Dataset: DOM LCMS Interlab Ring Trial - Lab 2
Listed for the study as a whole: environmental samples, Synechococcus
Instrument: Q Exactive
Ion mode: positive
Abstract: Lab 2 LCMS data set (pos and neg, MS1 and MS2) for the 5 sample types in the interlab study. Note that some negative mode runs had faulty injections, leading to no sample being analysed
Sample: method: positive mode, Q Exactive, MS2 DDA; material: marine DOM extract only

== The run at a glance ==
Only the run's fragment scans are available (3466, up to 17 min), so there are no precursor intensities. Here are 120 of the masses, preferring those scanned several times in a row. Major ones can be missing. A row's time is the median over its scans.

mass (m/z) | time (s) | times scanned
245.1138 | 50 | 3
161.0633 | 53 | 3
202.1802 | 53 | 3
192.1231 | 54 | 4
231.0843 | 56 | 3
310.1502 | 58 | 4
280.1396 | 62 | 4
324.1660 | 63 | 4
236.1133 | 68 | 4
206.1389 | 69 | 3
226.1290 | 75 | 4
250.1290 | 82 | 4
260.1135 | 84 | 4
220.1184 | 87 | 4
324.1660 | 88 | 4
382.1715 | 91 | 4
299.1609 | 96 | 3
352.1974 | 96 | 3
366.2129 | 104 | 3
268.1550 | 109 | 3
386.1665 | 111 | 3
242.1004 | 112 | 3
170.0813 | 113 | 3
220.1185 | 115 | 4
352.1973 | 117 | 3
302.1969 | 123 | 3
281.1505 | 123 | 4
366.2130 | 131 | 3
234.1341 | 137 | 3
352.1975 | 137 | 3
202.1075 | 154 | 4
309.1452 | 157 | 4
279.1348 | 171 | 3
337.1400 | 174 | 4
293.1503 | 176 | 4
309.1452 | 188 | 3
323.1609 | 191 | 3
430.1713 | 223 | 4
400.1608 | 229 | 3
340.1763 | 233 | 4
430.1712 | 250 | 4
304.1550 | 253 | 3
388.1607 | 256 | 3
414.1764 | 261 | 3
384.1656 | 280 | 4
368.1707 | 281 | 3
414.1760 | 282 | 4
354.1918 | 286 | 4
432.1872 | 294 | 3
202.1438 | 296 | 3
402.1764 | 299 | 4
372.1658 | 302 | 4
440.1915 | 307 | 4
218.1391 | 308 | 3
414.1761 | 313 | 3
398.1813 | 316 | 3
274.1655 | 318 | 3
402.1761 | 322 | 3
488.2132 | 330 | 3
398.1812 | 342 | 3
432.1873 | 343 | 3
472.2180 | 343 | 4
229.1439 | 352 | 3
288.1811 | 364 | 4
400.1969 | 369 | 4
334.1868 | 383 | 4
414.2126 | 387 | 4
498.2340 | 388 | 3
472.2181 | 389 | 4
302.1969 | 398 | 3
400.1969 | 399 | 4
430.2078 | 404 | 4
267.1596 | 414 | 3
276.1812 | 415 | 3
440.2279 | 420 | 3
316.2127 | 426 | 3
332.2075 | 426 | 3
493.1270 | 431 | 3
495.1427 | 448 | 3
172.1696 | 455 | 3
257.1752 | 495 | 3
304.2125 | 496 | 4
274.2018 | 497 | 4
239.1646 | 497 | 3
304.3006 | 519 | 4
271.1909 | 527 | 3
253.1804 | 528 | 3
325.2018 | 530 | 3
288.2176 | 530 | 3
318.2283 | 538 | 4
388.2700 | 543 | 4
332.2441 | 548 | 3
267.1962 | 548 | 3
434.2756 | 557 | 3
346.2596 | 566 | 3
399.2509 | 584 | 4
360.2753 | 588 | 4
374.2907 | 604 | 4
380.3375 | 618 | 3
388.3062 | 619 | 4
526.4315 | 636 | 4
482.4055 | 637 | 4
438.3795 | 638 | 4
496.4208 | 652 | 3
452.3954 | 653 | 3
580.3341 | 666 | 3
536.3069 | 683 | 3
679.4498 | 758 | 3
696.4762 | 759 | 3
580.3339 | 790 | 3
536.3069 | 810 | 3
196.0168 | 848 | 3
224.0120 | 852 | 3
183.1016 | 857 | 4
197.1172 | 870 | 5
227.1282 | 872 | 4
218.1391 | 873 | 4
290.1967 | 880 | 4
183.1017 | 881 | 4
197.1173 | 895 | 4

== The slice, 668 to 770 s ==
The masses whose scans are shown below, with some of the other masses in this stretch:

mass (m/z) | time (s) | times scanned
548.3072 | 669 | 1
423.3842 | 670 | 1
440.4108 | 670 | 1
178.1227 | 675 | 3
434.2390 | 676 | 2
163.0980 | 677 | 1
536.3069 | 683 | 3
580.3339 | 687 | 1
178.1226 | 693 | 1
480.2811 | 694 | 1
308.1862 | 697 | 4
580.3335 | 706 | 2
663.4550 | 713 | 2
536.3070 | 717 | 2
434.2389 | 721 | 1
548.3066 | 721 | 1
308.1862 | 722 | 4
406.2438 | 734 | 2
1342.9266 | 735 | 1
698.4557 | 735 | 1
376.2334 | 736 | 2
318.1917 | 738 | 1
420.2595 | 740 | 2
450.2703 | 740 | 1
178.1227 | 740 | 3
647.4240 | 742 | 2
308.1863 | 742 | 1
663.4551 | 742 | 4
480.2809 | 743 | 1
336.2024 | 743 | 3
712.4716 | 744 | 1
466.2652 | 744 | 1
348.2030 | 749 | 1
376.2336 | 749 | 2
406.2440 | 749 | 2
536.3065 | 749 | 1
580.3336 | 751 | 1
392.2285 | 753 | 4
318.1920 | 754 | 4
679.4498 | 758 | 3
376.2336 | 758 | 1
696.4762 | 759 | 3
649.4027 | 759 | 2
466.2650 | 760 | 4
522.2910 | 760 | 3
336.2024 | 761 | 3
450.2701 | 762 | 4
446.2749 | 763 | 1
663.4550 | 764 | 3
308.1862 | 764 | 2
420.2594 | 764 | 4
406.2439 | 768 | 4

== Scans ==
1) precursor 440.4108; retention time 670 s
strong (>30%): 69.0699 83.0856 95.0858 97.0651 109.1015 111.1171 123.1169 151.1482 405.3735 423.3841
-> The ion is C27H54NO3+. Estimated probability 0.98.
Peak assignments:
  m/z 69.0699 C5H9+
  m/z 83.0856 C6H11+
  m/z 95.0858 C7H11+
  m/z 97.0651 C6H9O+
  m/z 109.1015 C8H13+
  m/z 111.1171 C8H15+
  m/z 123.1169 C9H15+
  m/z 151.1482 C11H19+
  m/z 405.3735 C27H49O2+
  m/z 423.3841 C27H51O3+

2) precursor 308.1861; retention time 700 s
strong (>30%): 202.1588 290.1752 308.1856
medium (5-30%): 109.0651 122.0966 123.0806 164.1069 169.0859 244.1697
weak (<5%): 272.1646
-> C17H26NO4+; most likely C17H25NO4 as [M+H]+. No structure assigned. Estimated probability 0.97.
Peak assignments:
  m/z 109.0651 C7H9O+
  m/z 122.0966 C8H12N+
  m/z 164.1069 C10H14NO+
  m/z 169.0859 C9H13O3+
  m/z 202.1588 C14H20N+
  m/z 244.1697 C16H22NO+
  m/z 272.1646 C17H22NO2+
  m/z 290.1752 C17H24NO3+
  m/z 308.1856 C17H26NO4+ precursor

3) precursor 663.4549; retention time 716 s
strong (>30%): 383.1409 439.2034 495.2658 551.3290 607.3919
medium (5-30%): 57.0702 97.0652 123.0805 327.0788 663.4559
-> The ion is C42H64O4P+. Estimated probability 0.95. Class: Organic phosphoric acids and derivatives.
Peak assignments:
  m/z 57.0702 C4H9+
  m/z 97.0652 C6H9O+
  m/z 327.0788 C18H16O4P+
  m/z 383.1409 C22H24O4P+
  m/z 439.2034 C26H32O4P+
  m/z 495.2658 C30H40O4P+
  m/z 551.3290 C34H48O4P+
  m/z 607.3919 C38H56O4P+
  m/z 663.4559 C42H64O4P+ precursor

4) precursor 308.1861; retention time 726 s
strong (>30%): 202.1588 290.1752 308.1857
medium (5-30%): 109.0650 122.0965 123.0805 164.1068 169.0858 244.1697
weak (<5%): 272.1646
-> C17H26NO4+; most likely C17H25NO4 as [M+H]+. No structure assigned. Estimated probability 0.97.
Peak assignments:
  m/z 109.0650 C7H9O+
  m/z 122.0965 C8H12N+
  m/z 164.1068 C10H14NO+
  m/z 169.0858 C9H13O3+
  m/z 202.1588 C14H20N+
  m/z 244.1697 C16H22NO+
  m/z 272.1646 C17H22NO2+
  m/z 290.1752 C17H24NO3+
  m/z 308.1857 C17H26NO4+ precursor

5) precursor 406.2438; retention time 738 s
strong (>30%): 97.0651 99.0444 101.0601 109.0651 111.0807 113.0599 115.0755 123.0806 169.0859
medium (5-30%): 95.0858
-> C19H36NO8+; most likely C19H32O8 as [M+NH4]+. No structure assigned. Estimated probability 0.90.
Peak assignments:
  m/z 95.0858 C7H11+
  m/z 97.0651 C6H9O+
  m/z 99.0444 C5H7O2+
  m/z 101.0601 C5H9O2+
  m/z 109.0651 C7H9O+
  m/z 111.0807 C7H11O+
  m/z 113.0599 C6H9O2+
  m/z 115.0755 C6H11O2+
  m/z 169.0859 C9H13O3+

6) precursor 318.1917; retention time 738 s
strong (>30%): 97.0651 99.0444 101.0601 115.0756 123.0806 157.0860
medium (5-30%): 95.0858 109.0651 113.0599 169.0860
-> The ion is C15H28NO6+. Estimated probability 0.98.
Peak assignments:
  m/z 95.0858 C7H11+
  m/z 97.0651 C6H9O+
  m/z 99.0444 C5H7O2+
  m/z 101.0601 C5H9O2+
  m/z 109.0651 C7H9O+
  m/z 113.0599 C6H9O2+
  m/z 115.0756 C6H11O2+
  m/z 157.0860 C8H13O3+
  m/z 169.0860 C9H13O3+

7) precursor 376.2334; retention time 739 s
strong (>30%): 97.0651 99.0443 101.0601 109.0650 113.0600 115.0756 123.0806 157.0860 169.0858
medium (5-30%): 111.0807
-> C18H34NO7+; most likely C18H30O7 as [M+NH4]+. No structure assigned. Estimated probability 0.95.
Peak assignments:
  m/z 97.0651 C6H9O+
  m/z 99.0443 C5H7O2+
  m/z 101.0601 C5H9O2+
  m/z 109.0650 C7H9O+
  m/z 111.0807 C7H11O+
  m/z 113.0600 C6H9O2+
  m/z 115.0756 C6H11O2+
  m/z 157.0860 C8H13O3+
  m/z 169.0858 C9H13O3+

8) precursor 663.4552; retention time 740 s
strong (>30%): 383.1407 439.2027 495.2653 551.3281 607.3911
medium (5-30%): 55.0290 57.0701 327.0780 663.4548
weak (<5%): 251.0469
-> Level 2: Tris(2,4-di-tert-butylphenyl)phosphate | C42H63O4P | [M+H]+ | CC(C)(C)c1ccc(OP(=O)(Oc2ccc(C(C)(C)C)cc2C(C)(C)C)Oc2ccc(C(C)(C)C)cc2C(C)(C)C)c(C(C)(C)C)c1.
Peak assignments:
  m/z 383.1407 C22H24O4P+
  m/z 439.2027 C26H32O4P+
  m/z 495.2653 C30H40O4P+
  m/z 551.3281 C34H48O4P+
  m/z 607.3911 C38H56O4P+
  m/z 663.4548 C42H64O4P+ precursor

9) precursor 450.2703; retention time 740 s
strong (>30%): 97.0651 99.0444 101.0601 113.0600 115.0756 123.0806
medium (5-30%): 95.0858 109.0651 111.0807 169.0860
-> C21H40NO9+; most likely C21H36O9 as [M+NH4]+. No structure assigned. Estimated probability 0.97.
Peak assignments:
  m/z 95.0858 C7H11+
  m/z 97.0651 C6H9O+
  m/z 99.0444 C5H7O2+
  m/z 101.0601 C5H9O2+
  m/z 109.0651 C7H9O+
  m/z 111.0807 C7H11O+
  m/z 113.0600 C6H9O2+
  m/z 115.0756 C6H11O2+
  m/z 169.0860 C9H13O3+

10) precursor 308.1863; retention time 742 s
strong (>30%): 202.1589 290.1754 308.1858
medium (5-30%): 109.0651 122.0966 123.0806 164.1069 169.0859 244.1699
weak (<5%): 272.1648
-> C17H26NO4+; most likely C17H25NO4 as [M+H]+. No structure assigned. Estimated probability 0.97.
Peak assignments:
  m/z 109.0651 C7H9O+
  m/z 122.0966 C8H12N+
  m/z 164.1069 C10H14NO+
  m/z 169.0859 C9H13O3+
  m/z 202.1589 C14H20N+
  m/z 244.1699 C16H22NO+
  m/z 272.1648 C17H22NO2+
  m/z 290.1754 C17H24NO3+
  m/z 308.1858 C17H26NO4+ precursor

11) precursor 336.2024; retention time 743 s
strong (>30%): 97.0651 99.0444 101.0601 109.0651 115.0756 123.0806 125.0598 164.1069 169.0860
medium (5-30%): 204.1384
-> The ion is C15H30NO7+. Estimated probability 0.98.
Peak assignments:
  m/z 97.0651 C6H9O+
  m/z 99.0444 C5H7O2+
  m/z 101.0601 C5H9O2+
  m/z 109.0651 C7H9O+
  m/z 115.0756 C6H11O2+
  m/z 125.0598 C7H9O2+
  m/z 164.1069 C10H14NO+
  m/z 169.0860 C9H13O3+
  m/z 204.1384 C13H18NO+

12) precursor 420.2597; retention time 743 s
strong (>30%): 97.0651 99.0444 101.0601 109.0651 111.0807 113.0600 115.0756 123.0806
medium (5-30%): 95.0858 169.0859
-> C20H38NO8+; most likely C20H34O8 as [M+NH4]+. No structure assigned. Estimated probability 0.94.
Peak assignments:
  m/z 95.0858 C7H11+
  m/z 97.0651 C6H9O+
  m/z 99.0444 C5H7O2+
  m/z 101.0601 C5H9O2+
  m/z 109.0651 C7H9O+
  m/z 111.0807 C7H11O+
  m/z 113.0600 C6H9O2+
  m/z 115.0756 C6H11O2+
  m/z 169.0859 C9H13O3+

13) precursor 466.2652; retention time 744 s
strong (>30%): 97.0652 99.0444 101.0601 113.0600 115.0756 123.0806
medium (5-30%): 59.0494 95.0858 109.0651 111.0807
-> C21H40NO10+; most likely C21H36O10 as [M+NH4]+. No structure assigned. Estimated probability 0.90.
Peak assignments:
  m/z 59.0494 C3H7O+
  m/z 95.0858 C7H11+
  m/z 97.0652 C6H9O+
  m/z 99.0444 C5H7O2+
  m/z 101.0601 C5H9O2+
  m/z 109.0651 C7H9O+
  m/z 111.0807 C7H11O+
  m/z 113.0600 C6H9O2+
  m/z 115.0756 C6H11O2+

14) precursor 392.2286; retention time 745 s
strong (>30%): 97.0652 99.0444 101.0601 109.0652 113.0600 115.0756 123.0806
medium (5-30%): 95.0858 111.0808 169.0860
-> C18H34NO8+; most likely C18H30O8 as [M+NH4]+. No structure assigned. Estimated probability 0.92.
Peak assignments:
  m/z 95.0858 C7H11+
  m/z 97.0652 C6H9O+
  m/z 99.0444 C5H7O2+
  m/z 101.0601 C5H9O2+
  m/z 109.0652 C7H9O+
  m/z 111.0808 C7H11O+
  m/z 113.0600 C6H9O2+
  m/z 115.0756 C6H11O2+
  m/z 169.0860 C9H13O3+

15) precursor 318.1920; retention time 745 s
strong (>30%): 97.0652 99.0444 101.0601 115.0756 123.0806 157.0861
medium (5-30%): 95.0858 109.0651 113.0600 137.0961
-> The ion is C15H28NO6+. Estimated probability 0.98.
Peak assignments:
  m/z 95.0858 C7H11+
  m/z 97.0652 C6H9O+
  m/z 99.0444 C5H7O2+
  m/z 101.0601 C5H9O2+
  m/z 109.0651 C7H9O+
  m/z 113.0600 C6H9O2+
  m/z 115.0756 C6H11O2+
  m/z 157.0861 C8H13O3+

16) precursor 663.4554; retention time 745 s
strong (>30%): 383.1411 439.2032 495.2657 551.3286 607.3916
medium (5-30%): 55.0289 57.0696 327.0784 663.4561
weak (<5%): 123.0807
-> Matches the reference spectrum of Tris(2,4-di-tert-butylphenyl)phosphate. Formula C42H63O4P, ion [M+H]+, structure CC(C)(C)c1ccc(OP(=O)(Oc2ccc(C(C)(C)C)cc2C(C)(C)C)Oc2ccc(C(C)(C)C)cc2C(C)(C)C)c(C(C)(C)C)c1.
Peak assignments:
  m/z 383.1411 C22H24O4P+
  m/z 439.2032 C26H32O4P+
  m/z 495.2657 C30H40O4P+
  m/z 551.3286 C34H48O4P+
  m/z 607.3916 C38H56O4P+
  m/z 663.4561 C42H64O4P+ precursor

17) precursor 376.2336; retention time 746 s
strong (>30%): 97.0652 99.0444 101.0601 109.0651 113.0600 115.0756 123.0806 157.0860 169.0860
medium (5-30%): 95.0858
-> C18H34NO7+; most likely C18H30O7 as [M+NH4]+. No structure assigned. Estimated probability 0.95.
Peak assignments:
  m/z 95.0858 C7H11+
  m/z 97.0652 C6H9O+
  m/z 99.0444 C5H7O2+
  m/z 101.0601 C5H9O2+
  m/z 109.0651 C7H9O+
  m/z 113.0600 C6H9O2+
  m/z 115.0756 C6H11O2+
  m/z 157.0860 C8H13O3+
  m/z 169.0860 C9H13O3+

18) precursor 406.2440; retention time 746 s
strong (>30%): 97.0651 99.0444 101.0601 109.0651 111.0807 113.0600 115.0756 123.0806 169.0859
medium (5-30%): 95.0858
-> C19H36NO8+; most likely C19H32O8 as [M+NH4]+. No structure assigned. Estimated probability 0.90.
Peak assignments:
  m/z 95.0858 C7H11+
  m/z 97.0651 C6H9O+
  m/z 99.0444 C5H7O2+
  m/z 101.0601 C5H9O2+
  m/z 109.0651 C7H9O+
  m/z 111.0807 C7H11O+
  m/z 113.0600 C6H9O2+
  m/z 115.0756 C6H11O2+
  m/z 169.0859 C9H13O3+

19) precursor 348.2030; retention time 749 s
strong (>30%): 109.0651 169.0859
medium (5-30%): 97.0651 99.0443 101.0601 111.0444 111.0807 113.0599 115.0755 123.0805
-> C16H30NO7+; most likely C16H26O7 as [M+NH4]+. No structure assigned. Estimated probability 0.96.
Peak assignments:
  m/z 97.0651 C6H9O+
  m/z 99.0443 C5H7O2+
  m/z 101.0601 C5H9O2+
  m/z 109.0651 C7H9O+
  m/z 111.0444 C6H7O2+
  m/z 111.0807 C7H11O+
  m/z 113.0599 C6H9O2+
  m/z 115.0755 C6H11O2+
  m/z 169.0859 C9H13O3+

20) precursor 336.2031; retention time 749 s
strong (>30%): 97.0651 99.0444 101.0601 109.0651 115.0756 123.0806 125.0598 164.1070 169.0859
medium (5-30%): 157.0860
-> The ion is C15H30NO7+. Estimated probability 0.98.
Peak assignments:
  m/z 97.0651 C6H9O+
  m/z 99.0444 C5H7O2+
  m/z 101.0601 C5H9O2+
  m/z 109.0651 C7H9O+
  m/z 115.0756 C6H11O2+
  m/z 125.0598 C7H9O2+
  m/z 157.0860 C8H13O3+
  m/z 164.1070 C10H14NO+
  m/z 169.0859 C9H13O3+

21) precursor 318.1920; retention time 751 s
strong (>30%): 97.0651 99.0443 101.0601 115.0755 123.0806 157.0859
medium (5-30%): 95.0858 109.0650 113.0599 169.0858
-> The ion is C15H28NO6+. Estimated probability 0.98.
Peak assignments:
  m/z 95.0858 C7H11+
  m/z 97.0651 C6H9O+
  m/z 99.0443 C5H7O2+
  m/z 101.0601 C5H9O2+
  m/z 109.0650 C7H9O+
  m/z 113.0599 C6H9O2+
  m/z 115.0755 C6H11O2+
  m/z 157.0859 C8H13O3+
  m/z 169.0858 C9H13O3+

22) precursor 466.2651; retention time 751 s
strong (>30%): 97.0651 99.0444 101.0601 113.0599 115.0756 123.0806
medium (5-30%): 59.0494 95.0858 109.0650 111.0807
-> C21H40NO10+; most likely C21H36O10 as [M+NH4]+. No structure assigned. Estimated probability 0.90.
Peak assignments:
  m/z 59.0494 C3H7O+
  m/z 95.0858 C7H11+
  m/z 97.0651 C6H9O+
  m/z 99.0444 C5H7O2+
  m/z 101.0601 C5H9O2+
  m/z 109.0650 C7H9O+
  m/z 111.0807 C7H11O+
  m/z 113.0599 C6H9O2+
  m/z 115.0756 C6H11O2+

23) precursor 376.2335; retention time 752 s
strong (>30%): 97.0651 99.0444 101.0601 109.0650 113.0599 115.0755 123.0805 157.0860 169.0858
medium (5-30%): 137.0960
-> C18H34NO7+; most likely C18H30O7 as [M+NH4]+. No structure assigned. Estimated probability 0.95.
Peak assignments:
  m/z 97.0651 C6H9O+
  m/z 99.0444 C5H7O2+
  m/z 101.0601 C5H9O2+
  m/z 109.0650 C7H9O+
  m/z 113.0599 C6H9O2+
  m/z 115.0755 C6H11O2+
  m/z 157.0860 C8H13O3+
  m/z 169.0858 C9H13O3+

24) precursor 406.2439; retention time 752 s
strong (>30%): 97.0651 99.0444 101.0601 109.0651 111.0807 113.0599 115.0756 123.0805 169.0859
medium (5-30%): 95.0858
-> C19H36NO8+; most likely C19H32O8 as [M+NH4]+. No structure assigned. Estimated probability 0.90.
Peak assignments:
  m/z 95.0858 C7H11+
  m/z 97.0651 C6H9O+
  m/z 99.0444 C5H7O2+
  m/z 101.0601 C5H9O2+
  m/z 109.0651 C7H9O+
  m/z 111.0807 C7H11O+
  m/z 113.0599 C6H9O2+
  m/z 115.0756 C6H11O2+
  m/z 169.0859 C9H13O3+

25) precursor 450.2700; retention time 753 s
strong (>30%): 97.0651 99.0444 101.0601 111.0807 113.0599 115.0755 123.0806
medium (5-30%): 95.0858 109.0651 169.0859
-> C21H40NO9+; most likely C21H36O9 as [M+NH4]+. No structure assigned. Estimated probability 0.97.
Peak assignments:
  m/z 95.0858 C7H11+
  m/z 97.0651 C6H9O+
  m/z 99.0444 C5H7O2+
  m/z 101.0601 C5H9O2+
  m/z 109.0651 C7H9O+
  m/z 111.0807 C7H11O+
  m/z 113.0599 C6H9O2+
  m/z 115.0755 C6H11O2+
  m/z 169.0859 C9H13O3+

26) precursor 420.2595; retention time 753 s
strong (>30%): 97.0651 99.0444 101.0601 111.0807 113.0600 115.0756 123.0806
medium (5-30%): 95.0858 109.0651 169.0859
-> C20H38NO8+; most likely C20H34O8 as [M+NH4]+. No structure assigned. Estimated probability 0.94.
Peak assignments:
  m/z 95.0858 C7H11+
  m/z 97.0651 C6H9O+
  m/z 99.0444 C5H7O2+
  m/z 101.0601 C5H9O2+
  m/z 109.0651 C7H9O+
  m/z 111.0807 C7H11O+
  m/z 113.0600 C6H9O2+
  m/z 115.0756 C6H11O2+
  m/z 169.0859 C9H13O3+

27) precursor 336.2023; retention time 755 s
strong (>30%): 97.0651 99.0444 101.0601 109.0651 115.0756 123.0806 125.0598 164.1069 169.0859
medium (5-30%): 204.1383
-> The ion is C15H30NO7+. Estimated probability 0.98.
Peak assignments:
  m/z 97.0651 C6H9O+
  m/z 99.0444 C5H7O2+
  m/z 101.0601 C5H9O2+
  m/z 109.0651 C7H9O+
  m/z 115.0756 C6H11O2+
  m/z 125.0598 C7H9O2+
  m/z 164.1069 C10H14NO+
  m/z 169.0859 C9H13O3+
  m/z 204.1383 C13H18NO+

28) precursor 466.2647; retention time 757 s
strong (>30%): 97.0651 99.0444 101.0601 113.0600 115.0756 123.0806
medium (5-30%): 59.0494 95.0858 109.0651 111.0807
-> C21H40NO10+; most likely C21H36O10 as [M+NH4]+. No structure assigned. Estimated probability 0.90.
Peak assignments:
  m/z 59.0494 C3H7O+
  m/z 95.0858 C7H11+
  m/z 97.0651 C6H9O+
  m/z 99.0444 C5H7O2+
  m/z 101.0601 C5H9O2+
  m/z 109.0651 C7H9O+
  m/z 111.0807 C7H11O+
  m/z 113.0600 C6H9O2+
  m/z 115.0756 C6H11O2+

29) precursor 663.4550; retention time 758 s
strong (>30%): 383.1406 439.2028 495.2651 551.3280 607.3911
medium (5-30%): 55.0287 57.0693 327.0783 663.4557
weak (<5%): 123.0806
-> C42H63O4P, [M+H]+: Tris(2,4-di-tert-butylphenyl)phosphate or an isomer (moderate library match). c1(C(C)(C)C)ccc(OP(=O)(Oc2ccc(C(C)(C)C)cc2C(C)(C)C)Oc2ccc(C(C)(C)C)cc2C(C)(C)C)c(C(C)(C)C)c1.
Peak assignments:
  m/z 383.1406 C22H24O4P+
  m/z 439.2028 C26H32O4P+
  m/z 495.2651 C30H40O4P+
  m/z 551.3280 C34H48O4P+
  m/z 607.3911 C38H56O4P+
  m/z 663.4557 C42H64O4P+ precursor

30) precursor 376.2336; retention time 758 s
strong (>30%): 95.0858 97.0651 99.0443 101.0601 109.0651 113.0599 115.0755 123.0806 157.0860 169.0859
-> C18H34NO7+; most likely C18H30O7 as [M+NH4]+. No structure assigned. Estimated probability 0.95.
Peak assignments:
  m/z 95.0858 C7H11+
  m/z 97.0651 C6H9O+
  m/z 99.0443 C5H7O2+
  m/z 101.0601 C5H9O2+
  m/z 109.0651 C7H9O+
  m/z 113.0599 C6H9O2+
  m/z 115.0755 C6H11O2+
  m/z 157.0860 C8H13O3+
  m/z 169.0859 C9H13O3+

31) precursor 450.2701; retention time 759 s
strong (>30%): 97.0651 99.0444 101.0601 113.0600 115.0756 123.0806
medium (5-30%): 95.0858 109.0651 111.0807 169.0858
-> C21H40NO9+; most likely C21H36O9 as [M+NH4]+. No structure assigned. Estimated probability 0.97.
Peak assignments:
  m/z 95.0858 C7H11+
  m/z 97.0651 C6H9O+
  m/z 99.0444 C5H7O2+
  m/z 101.0601 C5H9O2+
  m/z 109.0651 C7H9O+
  m/z 111.0807 C7H11O+
  m/z 113.0600 C6H9O2+
  m/z 115.0756 C6H11O2+
  m/z 169.0858 C9H13O3+

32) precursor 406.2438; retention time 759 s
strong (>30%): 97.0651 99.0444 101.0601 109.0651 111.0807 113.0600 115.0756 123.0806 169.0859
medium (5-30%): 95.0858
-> C19H36NO8+; most likely C19H32O8 as [M+NH4]+. No structure assigned. Estimated probability 0.90.
Peak assignments:
  m/z 95.0858 C7H11+
  m/z 97.0651 C6H9O+
  m/z 99.0444 C5H7O2+
  m/z 101.0601 C5H9O2+
  m/z 109.0651 C7H9O+
  m/z 111.0807 C7H11O+
  m/z 113.0600 C6H9O2+
  m/z 115.0756 C6H11O2+
  m/z 169.0859 C9H13O3+

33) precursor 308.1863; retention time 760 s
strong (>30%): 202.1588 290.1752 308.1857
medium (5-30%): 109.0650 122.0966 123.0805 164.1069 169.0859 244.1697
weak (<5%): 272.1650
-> C17H26NO4+; most likely C17H25NO4 as [M+H]+. No structure assigned. Estimated probability 0.97.
Peak assignments:
  m/z 109.0650 C7H9O+
  m/z 122.0966 C8H12N+
  m/z 164.1069 C10H14NO+
  m/z 169.0859 C9H13O3+
  m/z 202.1588 C14H20N+
  m/z 244.1697 C16H22NO+
  m/z 272.1650 C17H22NO2+
  m/z 290.1752 C17H24NO3+
  m/z 308.1857 C17H26NO4+ precursor

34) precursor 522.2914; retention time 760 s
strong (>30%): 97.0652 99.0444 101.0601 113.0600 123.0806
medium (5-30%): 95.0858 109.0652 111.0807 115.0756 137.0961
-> C24H44NO11+; most likely C24H40O11 as [M+NH4]+. No structure assigned. Estimated probability 0.73.
Peak assignments:
  m/z 95.0858 C7H11+
  m/z 97.0652 C6H9O+
  m/z 99.0444 C5H7O2+
  m/z 101.0601 C5H9O2+
  m/z 109.0652 C7H9O+
  m/z 111.0807 C7H11O+
  m/z 113.0600 C6H9O2+
  m/z 115.0756 C6H11O2+

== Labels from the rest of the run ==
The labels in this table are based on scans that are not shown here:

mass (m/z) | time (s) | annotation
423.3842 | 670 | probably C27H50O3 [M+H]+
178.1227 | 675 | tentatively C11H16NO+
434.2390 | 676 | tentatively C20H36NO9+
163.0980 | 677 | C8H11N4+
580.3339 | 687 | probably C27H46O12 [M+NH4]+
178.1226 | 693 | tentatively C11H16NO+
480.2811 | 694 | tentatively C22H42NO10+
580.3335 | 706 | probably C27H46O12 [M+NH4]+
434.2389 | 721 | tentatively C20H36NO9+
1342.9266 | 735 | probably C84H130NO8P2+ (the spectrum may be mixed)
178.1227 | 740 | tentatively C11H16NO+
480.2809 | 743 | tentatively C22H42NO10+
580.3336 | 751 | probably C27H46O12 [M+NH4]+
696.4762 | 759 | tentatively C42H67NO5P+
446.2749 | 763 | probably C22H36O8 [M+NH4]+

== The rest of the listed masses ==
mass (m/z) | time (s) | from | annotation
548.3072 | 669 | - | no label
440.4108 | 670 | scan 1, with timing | probably [M+NH4]+ of the molecule that gives 423.3842 (C27H50O3)
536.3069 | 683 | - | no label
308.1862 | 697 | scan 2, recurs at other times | probably C17H25NO4 [M+H]+ (perhaps background, or a peak's tail)
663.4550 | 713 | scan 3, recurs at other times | C42H64O4P+ (perhaps background, or a peak's tail)
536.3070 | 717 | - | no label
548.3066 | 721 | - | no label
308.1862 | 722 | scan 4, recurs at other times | probably C17H25NO4 [M+H]+ (perhaps background, or a peak's tail)
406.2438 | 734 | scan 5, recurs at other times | probably C19H32O8 [M+NH4]+ (perhaps background, or a peak's tail)
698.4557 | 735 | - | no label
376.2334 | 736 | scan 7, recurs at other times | probably C18H30O7 [M+NH4]+ (perhaps background, or a peak's tail)
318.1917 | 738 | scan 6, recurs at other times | C15H28NO6+ (perhaps background, or a peak's tail)
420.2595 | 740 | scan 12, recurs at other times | probably C20H34O8 [M+NH4]+ (perhaps background, or a peak's tail)
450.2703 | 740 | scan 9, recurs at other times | probably C21H36O9 [M+NH4]+ (perhaps background, or a peak's tail)
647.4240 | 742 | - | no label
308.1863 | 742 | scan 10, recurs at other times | probably C17H25NO4 [M+H]+ (perhaps background, or a peak's tail)
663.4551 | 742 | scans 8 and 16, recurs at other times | putatively Tris(2,4-di-tert-butylphenyl)phosphate, C42H63O4P [M+H]+, usually a lab contaminant (perhaps background, or a peak's tail)
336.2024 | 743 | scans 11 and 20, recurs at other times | C15H30NO7+ (perhaps background, or a peak's tail)
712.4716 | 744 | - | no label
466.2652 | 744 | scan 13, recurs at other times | probably C21H36O10 [M+NH4]+ (perhaps background, or a peak's tail)
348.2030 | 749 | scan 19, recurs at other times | probably C16H26O7 [M+NH4]+ (perhaps background, or a peak's tail)
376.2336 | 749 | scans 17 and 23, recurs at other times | probably C18H30O7 [M+NH4]+ (perhaps background, or a peak's tail)
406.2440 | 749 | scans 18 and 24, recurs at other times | probably C19H32O8 [M+NH4]+ (perhaps background, or a peak's tail)
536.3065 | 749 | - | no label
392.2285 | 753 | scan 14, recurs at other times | probably C18H30O8 [M+NH4]+ (perhaps background, or a peak's tail)
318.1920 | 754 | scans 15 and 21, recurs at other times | C15H28NO6+ (perhaps background, or a peak's tail)
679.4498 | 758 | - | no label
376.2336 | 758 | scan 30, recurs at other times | probably C18H30O7 [M+NH4]+ (perhaps background, or a peak's tail)
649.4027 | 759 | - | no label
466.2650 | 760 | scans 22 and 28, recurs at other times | probably C21H36O10 [M+NH4]+ (perhaps background, or a peak's tail)
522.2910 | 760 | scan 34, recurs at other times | probably C24H40O11 [M+NH4]+ (perhaps background, or a peak's tail)
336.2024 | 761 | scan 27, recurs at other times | C15H30NO7+ (perhaps background, or a peak's tail)
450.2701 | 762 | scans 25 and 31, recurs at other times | probably C21H36O9 [M+NH4]+ (perhaps background, or a peak's tail)
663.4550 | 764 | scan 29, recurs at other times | tentatively Tris(2,4-di-tert-butylphenyl)phosphate or an isomer, C42H63O4P [M+H]+, usually a lab contaminant (perhaps background, or a peak's tail)
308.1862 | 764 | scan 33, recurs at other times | probably C17H25NO4 [M+H]+ (perhaps background, or a peak's tail)
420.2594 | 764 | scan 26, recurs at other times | probably C20H34O8 [M+NH4]+ (perhaps background, or a peak's tail)
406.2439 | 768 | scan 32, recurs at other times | probably C19H32O8 [M+NH4]+ (perhaps background, or a peak's tail)

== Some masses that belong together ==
- At 670 s, 2 masses probably come from one molecule, C27H50O3: 423.3842 [M+H]+ and 440.4108 [M+NH4]+.